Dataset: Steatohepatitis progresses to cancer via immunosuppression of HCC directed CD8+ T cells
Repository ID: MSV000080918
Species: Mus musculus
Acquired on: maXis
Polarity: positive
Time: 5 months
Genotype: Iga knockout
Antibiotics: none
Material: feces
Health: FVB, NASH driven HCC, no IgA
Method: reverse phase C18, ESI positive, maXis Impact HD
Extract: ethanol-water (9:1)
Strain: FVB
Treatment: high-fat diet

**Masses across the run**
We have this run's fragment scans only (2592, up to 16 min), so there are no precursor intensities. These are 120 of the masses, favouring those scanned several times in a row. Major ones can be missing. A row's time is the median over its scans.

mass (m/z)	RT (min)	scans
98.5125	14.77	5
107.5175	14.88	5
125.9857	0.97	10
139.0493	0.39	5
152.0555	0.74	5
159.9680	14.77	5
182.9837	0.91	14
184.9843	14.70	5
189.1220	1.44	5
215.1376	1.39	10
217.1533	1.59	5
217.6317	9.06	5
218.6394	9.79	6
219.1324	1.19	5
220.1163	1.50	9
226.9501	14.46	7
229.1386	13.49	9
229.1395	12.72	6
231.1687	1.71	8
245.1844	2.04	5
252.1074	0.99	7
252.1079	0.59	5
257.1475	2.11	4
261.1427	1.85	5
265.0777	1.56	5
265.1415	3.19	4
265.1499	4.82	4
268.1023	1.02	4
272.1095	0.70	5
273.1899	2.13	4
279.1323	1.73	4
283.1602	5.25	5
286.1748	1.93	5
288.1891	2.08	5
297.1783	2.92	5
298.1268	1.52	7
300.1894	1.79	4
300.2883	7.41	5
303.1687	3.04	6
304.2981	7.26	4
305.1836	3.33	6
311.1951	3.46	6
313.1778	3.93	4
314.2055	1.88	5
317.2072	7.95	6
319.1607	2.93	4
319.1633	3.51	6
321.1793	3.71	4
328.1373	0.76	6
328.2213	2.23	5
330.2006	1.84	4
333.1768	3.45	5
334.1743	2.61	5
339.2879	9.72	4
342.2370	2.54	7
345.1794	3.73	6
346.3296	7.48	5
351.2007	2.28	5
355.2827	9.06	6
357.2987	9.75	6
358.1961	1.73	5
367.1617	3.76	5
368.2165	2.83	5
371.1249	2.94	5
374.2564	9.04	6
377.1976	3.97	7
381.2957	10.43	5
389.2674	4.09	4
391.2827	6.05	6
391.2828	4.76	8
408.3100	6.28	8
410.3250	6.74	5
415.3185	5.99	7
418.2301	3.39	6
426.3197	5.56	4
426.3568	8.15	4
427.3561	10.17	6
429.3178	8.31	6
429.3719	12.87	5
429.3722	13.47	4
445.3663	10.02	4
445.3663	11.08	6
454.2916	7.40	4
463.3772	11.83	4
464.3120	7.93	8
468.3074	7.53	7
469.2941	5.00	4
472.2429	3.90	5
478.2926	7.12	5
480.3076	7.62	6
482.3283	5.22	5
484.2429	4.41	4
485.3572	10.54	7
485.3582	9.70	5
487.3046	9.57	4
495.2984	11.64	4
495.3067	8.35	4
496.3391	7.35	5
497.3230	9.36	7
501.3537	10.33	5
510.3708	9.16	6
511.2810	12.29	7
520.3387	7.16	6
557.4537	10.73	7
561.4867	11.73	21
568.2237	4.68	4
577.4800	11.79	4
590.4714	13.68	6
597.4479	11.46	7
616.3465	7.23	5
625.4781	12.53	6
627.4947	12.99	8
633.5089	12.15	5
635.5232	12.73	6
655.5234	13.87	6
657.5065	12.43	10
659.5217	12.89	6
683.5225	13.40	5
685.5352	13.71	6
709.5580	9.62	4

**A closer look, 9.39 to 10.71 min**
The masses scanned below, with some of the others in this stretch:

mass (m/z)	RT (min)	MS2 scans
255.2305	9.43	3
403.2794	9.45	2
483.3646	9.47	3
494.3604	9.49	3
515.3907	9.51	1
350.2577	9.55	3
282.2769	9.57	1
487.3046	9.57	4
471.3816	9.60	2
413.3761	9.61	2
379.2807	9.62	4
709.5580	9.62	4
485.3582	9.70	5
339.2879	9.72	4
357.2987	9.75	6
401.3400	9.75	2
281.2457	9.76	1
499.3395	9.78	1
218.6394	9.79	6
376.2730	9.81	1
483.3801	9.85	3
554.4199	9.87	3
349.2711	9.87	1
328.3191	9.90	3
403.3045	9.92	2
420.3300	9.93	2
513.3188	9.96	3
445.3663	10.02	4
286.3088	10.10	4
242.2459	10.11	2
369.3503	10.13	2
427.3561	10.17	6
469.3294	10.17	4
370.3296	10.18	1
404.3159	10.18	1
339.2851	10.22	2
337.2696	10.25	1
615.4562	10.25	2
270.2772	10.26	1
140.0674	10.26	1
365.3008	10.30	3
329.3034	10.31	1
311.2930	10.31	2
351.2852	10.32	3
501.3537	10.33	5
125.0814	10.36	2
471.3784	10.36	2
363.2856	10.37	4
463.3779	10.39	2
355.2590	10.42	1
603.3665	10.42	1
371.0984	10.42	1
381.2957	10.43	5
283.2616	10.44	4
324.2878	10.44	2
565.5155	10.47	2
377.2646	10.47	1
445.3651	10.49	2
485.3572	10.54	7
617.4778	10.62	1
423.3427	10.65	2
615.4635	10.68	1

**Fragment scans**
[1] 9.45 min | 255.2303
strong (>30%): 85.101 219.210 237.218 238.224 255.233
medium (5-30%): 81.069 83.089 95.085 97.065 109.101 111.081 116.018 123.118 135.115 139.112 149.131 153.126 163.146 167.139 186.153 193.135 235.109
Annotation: The ion is C16H31O2+.
Annotated peaks:
- 255.233 C16H31O2+ (precursor)
- 237.218 C16H29O+ (H2O lost)
- 219.210 C16H27+ (2 H2O lost)
- 153.126 C10H17O+
- 139.112 C9H15O+
- 135.115 C10H15+
- 123.118 C9H15+
- 111.081 C7H11O+
- 109.101 C8H13+
- 97.065 C6H9O+
- 95.085 C7H11+
- 85.101 C6H13+
- 81.069 C6H9+

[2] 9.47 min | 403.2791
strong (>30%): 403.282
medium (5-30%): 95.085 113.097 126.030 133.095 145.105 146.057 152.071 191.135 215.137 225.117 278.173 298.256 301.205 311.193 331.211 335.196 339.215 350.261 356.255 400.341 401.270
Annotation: Best ion formula, uncertain: C23H40NaO4+. Another ion of the same compound would help confirm this.

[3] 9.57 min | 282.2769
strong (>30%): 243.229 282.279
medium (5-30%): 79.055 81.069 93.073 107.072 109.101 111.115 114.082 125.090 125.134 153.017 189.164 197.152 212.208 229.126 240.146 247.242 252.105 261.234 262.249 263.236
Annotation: The ion is C18H36NO+. A better scan would help confirm this.

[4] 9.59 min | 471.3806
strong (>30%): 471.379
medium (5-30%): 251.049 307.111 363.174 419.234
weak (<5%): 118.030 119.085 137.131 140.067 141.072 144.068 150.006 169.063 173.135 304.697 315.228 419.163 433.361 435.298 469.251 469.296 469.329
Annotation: Unknown.

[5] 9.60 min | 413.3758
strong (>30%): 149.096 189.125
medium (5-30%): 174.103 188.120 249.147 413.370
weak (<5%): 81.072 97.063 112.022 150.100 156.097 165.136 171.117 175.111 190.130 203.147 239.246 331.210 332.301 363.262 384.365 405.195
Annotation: [M+H-H2O]+ of C29H50O2; a weak lead is alpha-Tocopherol, Cc1c(C)c2c(c(C)c1O)CCC(C)(CCCC(C)CCCC(C)CCCC(C)C)O2 or something close to it.
Annotated peaks:
- 189.125 C13H17O+
- 175.111 C12H15O+
- 149.096 C10H13O+

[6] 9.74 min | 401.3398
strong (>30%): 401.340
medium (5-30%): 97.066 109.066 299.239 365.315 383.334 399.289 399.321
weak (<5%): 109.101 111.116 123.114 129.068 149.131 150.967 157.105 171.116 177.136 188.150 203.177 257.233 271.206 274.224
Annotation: Best ion formula, uncertain: C27H45O2+.

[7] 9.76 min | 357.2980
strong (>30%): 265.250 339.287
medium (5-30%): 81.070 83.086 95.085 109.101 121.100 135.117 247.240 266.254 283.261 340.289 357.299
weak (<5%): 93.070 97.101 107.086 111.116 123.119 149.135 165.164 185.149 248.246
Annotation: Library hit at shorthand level: MG 18:1 | C21H40O4 | [M+H]+. The chain is known only by its carbons and double bonds.
Annotated peaks:
- 357.299 C21H41O4+ (precursor)
- 339.287 C21H39O3+ (H2O lost)
- 283.261 C18H35O2+ (C3H6O2 lost)
- 265.250 C18H33O+ (C3H8O3 lost)
- 247.240 C18H31+
- 165.164 C12H21+
- 135.117 C10H15+
- 121.100 C9H13+
- 111.116 C8H15+
- 109.101 C8H13+
- 107.086 C8H11+
- 97.101 C7H13+
- 95.085 C7H11+
- 93.070 C7H9+
- 83.086 C6H11+
- 81.070 C6H9+

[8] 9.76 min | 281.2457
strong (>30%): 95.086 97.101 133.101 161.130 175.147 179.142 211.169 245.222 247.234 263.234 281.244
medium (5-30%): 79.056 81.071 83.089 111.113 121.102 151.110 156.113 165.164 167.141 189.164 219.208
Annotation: Best ion formula, uncertain: C18H33O2+.
Annotated peaks:
- 281.244 C18H33O2+ (precursor)
- 263.234 C18H31O+ (H2O lost)
- 219.208 C16H27+ (C2H6O2 lost)
- 211.169 C13H23O2+ (C5H10 lost)
- 179.142 C12H19O+
- 167.141 C11H19O+
- 165.164 C12H21+
- 151.110 C10H15O+
- 133.101 C10H13+
- 121.102 C9H13+
- 97.101 C7H13+
- 95.086 C7H11+
- 81.071 C6H9+

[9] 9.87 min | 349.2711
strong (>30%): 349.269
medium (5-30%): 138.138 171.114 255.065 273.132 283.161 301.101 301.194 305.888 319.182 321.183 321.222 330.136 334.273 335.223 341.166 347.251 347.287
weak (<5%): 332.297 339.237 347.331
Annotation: The ion is C20H38NaO3+. Another ion of the same compound would help confirm this.

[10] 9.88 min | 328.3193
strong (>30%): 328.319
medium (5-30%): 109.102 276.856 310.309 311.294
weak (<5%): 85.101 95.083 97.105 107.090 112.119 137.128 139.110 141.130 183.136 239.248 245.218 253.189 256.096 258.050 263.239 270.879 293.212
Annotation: [M+H]+ of C20H41NO2; a weak lead is NAE 18:0, CCCCCCCCCCCCCCCCCC(=O)NCCO or something close to it.

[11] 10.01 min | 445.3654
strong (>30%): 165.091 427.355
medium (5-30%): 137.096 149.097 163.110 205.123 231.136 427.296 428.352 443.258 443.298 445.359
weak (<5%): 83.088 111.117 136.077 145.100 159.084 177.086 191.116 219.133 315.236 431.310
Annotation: The ion is C29H49O3+.
Annotated peaks:
- 427.355 C29H47O2+ (H2O lost)
- 231.136 C15H19O2+
- 205.123 C13H17O2+
- 165.091 C10H13O2+
- 163.110 C11H15O+
- 149.097 C10H13O+
- 145.100 C11H13+
- 137.096 C9H13O+
- 111.117 C8H15+
Possible structures for C29H48O3 [M+H]+ (probability):
- Cc1c(C)c2c(c(C)c1O)CCC(C)(CCCC(C)CCCC(C)CCCC(C)C=O)O2 (in silico), p=0.09
- CC(C)=CCCC(C)CCCC(C)CCCC(C)(O)CCC1=C(C)C(=O)C(C)=C(C)C1=O, p=0.03
- none of these, p=0.88

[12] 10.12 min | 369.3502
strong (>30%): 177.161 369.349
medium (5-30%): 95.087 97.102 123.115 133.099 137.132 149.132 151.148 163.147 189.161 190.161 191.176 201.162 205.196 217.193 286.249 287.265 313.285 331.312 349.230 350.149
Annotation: Best ion formula, uncertain: C27H45+. A better scan would help confirm this.
Annotated peaks:
- 369.349 C27H45+ (precursor)
- 313.285 C23H37+ (C4H8 lost)
- 217.193 C16H25+
- 205.196 C15H25+
- 201.162 C15H21+
- 189.161 C14H21+
- 177.161 C13H21+
- 163.147 C12H19+
- 151.148 C11H19+
- 149.132 C11H17+
- 137.132 C10H17+
- 133.099 C10H13+
- 123.115 C9H15+
- 97.102 C7H13+
- 95.087 C7H11+

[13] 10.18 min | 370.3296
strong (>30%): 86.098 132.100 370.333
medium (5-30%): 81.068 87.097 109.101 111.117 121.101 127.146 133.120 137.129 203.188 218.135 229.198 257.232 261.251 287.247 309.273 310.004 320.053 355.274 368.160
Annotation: The ion is C22H44NO3+.
Annotated peaks:
- 370.333 C22H44NO3+ (precursor)
- 132.100 C6H14NO2+
- 127.146 C9H19+
- 121.101 C9H13+
- 111.117 C8H15+
- 109.101 C8H13+
- 81.068 C6H9+

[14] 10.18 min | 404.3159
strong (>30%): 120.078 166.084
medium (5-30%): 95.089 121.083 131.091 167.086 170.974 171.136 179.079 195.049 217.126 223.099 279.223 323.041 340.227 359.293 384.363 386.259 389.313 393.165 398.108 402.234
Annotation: The ion is C25H42NO3+. Much of the strong signal is not assigned to this ion.

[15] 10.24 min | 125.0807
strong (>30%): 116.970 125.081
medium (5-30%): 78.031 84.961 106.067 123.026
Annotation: Best ion formula, uncertain: C5H9N4+. A better scan would help confirm this.

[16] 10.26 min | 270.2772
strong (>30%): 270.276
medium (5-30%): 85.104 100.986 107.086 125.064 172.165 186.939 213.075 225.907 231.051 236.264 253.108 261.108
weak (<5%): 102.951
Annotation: Best ion formula, uncertain: C17H36NO+. A better scan would help confirm this.

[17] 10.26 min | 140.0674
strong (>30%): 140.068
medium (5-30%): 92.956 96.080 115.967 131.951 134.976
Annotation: The ion is C5H11NNaO2+. Another ion of the same compound would help confirm this.

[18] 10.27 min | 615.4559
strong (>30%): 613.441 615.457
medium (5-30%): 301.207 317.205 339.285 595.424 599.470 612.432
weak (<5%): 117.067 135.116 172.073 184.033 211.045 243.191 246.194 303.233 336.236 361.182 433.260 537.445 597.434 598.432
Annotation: Best ion formula, uncertain: C36H64NaO6+. A better scan would help confirm this.

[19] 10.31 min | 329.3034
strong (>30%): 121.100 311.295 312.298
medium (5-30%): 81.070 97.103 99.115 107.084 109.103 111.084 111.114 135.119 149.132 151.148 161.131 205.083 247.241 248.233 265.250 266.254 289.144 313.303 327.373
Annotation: Likely formula C20H40O3 ([M+H]+, ion C20H41O3+). Class: Fatty Acyls.
Annotated peaks:
- 311.295 C20H39O2+ (H2O lost)
- 265.250 C18H33O+
- 247.241 C18H31+
- 161.131 C12H17+
- 151.148 C11H19+
- 149.132 C11H17+
- 121.100 C9H13+
- 107.084 C8H11+
- 99.115 C7H15+
- 81.070 C6H9+
Possible structures for C20H40O3 [M+H]+ (probability):
- ethyl 12-hydroxyoctadecanoate, CCCCCCC(O)CCCCCCCCCCC(=O)OCC, p=0.09
- ethyl 10-hydroxyoctadecanoate, CCCCCCCCC(O)CCCCCCCCC(=O)OCC, p=0.07
- ethyl 9-hydroxyoctadecanoate, CCCCCCCCCC(O)CCCCCCCC(=O)OCC, p=0.06
- none of these, p=0.78

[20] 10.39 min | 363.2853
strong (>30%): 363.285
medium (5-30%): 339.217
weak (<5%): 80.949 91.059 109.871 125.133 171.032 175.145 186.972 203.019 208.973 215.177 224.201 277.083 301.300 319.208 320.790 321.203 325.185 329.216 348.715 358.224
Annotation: Best ion formula, uncertain: C21H40NaO3+. Another ion of the same compound would help confirm this.

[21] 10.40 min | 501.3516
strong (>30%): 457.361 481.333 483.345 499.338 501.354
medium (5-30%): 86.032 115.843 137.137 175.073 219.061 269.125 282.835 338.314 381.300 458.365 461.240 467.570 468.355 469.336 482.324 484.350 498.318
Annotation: Best ion formula, uncertain: C31H49O5+. A better scan would help confirm this.

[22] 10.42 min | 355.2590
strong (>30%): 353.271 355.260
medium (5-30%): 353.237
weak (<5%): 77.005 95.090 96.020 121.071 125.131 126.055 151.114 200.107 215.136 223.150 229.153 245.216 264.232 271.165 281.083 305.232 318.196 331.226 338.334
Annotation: The ion is C22H36NaO2+. Another ion of the same compound would help confirm this.

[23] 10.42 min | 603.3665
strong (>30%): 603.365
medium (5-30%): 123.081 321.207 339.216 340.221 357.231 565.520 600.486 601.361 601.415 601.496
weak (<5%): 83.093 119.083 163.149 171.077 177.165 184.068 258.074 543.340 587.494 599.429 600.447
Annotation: Precursor loses C2H4O2 to 543.340. Fragments with one fitting formula: 123.081 C8H11O+.

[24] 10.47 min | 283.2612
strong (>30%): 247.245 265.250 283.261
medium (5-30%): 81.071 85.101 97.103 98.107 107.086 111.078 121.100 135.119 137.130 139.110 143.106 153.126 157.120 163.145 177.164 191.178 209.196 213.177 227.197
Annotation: The ion is C18H35O2+.
Annotated peaks:
- 283.261 C18H35O2+ (precursor)
- 265.250 C18H33O+ (H2O lost)
- 227.197 C14H27O2+ (C4H8 lost)
- 157.120 C9H17O2+
- 153.126 C10H17O+
- 143.106 C8H15O2+
- 139.110 C9H15O+
- 121.100 C9H13+
- 111.078 C7H11O+
- 107.086 C8H11+
- 85.101 C6H13+
- 81.071 C6H9+

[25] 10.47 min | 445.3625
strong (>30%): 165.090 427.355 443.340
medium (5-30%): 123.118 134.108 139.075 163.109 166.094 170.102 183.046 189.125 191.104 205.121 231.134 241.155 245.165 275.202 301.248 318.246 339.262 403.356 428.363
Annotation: Best ion formula, uncertain: C29H49O3+. A better scan would help confirm this.
Annotated peaks:
- 427.355 C29H47O2+ (H2O lost)
- 403.356 C27H47O2+ (C2H2O lost)
- 301.248 C21H33O+
- 275.202 C18H27O2+
- 241.155 C17H21O+
- 205.121 C13H17O2+
- 191.104 C12H15O2+
- 189.125 C13H17O+
- 165.090 C10H13O2+
- 139.075 C8H11O2+

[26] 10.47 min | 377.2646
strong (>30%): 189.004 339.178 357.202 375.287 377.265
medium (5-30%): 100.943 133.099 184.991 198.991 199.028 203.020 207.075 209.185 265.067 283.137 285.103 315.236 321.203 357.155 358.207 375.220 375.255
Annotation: Precursor loses C4H8 to 321.203.

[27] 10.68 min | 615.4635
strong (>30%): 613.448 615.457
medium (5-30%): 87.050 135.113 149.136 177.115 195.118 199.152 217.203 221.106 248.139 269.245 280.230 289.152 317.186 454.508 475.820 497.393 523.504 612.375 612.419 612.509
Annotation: Best ion formula, uncertain: C36H64NaO6+. A better scan would help confirm this.

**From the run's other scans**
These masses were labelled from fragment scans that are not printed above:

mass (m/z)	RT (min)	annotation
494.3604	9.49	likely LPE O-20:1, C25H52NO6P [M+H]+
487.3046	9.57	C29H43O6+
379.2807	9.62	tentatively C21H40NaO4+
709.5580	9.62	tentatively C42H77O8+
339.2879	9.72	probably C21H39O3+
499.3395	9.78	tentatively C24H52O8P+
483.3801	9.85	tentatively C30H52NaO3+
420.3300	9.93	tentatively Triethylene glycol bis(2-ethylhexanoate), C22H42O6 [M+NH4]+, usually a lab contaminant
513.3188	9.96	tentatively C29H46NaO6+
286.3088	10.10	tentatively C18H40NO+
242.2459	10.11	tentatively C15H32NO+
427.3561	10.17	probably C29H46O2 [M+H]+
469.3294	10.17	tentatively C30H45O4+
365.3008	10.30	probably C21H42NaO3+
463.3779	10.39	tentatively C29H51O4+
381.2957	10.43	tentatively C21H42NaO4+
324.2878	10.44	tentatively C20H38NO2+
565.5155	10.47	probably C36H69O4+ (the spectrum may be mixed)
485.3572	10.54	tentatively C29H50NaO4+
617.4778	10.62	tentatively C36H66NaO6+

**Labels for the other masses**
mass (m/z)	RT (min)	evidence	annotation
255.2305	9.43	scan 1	C16H31O2+
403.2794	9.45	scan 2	tentatively C23H40NaO4+
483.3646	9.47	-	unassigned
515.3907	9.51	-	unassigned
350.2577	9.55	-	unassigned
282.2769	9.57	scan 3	probably C18H36NO+
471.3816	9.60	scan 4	unassigned
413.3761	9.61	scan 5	tentatively alpha-Tocopherol or an isomer, C29H50O2 [M+H-H2O]+
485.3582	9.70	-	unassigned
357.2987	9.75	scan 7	putatively MG 18:1, C21H40O4 [M+H]+
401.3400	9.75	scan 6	tentatively C27H45O2+
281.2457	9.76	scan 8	tentatively C18H33O2+
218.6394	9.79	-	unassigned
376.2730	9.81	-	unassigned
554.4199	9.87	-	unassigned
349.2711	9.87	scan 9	probably C20H38NaO3+
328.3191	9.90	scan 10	tentatively NAE 18:0 or an isomer, C20H41NO2 [M+H]+
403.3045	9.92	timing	probably [M+H]+ of the molecule that gives 420.3300 (tentatively Triethylene glycol bis(2-ethylhexanoate)), usually a lab contaminant
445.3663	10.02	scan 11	C29H49O3+
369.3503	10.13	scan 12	tentatively C27H45+
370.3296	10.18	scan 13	C22H44NO3+
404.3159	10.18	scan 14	probably C25H42NO3+ (the spectrum may be mixed)
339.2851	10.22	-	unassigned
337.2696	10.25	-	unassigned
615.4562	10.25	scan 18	tentatively C36H64NaO6+
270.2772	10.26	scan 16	tentatively C17H36NO+
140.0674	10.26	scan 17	probably C5H11NNaO2+
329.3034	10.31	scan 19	probably C20H40O3 [M+H]+
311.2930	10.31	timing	probably [M+H-H2O]+ of the molecule that gives 329.3034 (C20H40O3)
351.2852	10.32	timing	probably [M+Na]+ of the molecule that gives 329.3034 (C20H40O3)
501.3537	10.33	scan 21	tentatively C31H49O5+
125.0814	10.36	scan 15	tentatively C5H9N4+
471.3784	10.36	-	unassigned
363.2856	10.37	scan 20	tentatively C21H40NaO3+
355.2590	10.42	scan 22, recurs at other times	probably C22H36NaO2+ (perhaps background, or a peak's tail)
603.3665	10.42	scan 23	unassigned
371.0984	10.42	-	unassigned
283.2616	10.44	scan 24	C18H35O2+
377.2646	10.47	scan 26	unassigned
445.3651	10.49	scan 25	tentatively C29H49O3+
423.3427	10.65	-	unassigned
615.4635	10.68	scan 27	tentatively C36H64NaO6+

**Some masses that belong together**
- At 9.93 min, 2 masses probably come from one molecule, tentatively Triethylene glycol bis(2-ethylhexanoate) (C22H42O6), usually a lab contaminant: 420.3300 [M+NH4]+ and 403.3045 [M+H]+.
- At 10.31 min, 3 masses probably come from one molecule, C20H40O3: 329.3034 [M+H]+, 351.2852 [M+Na]+ and 311.2930 [M+H-H2O]+.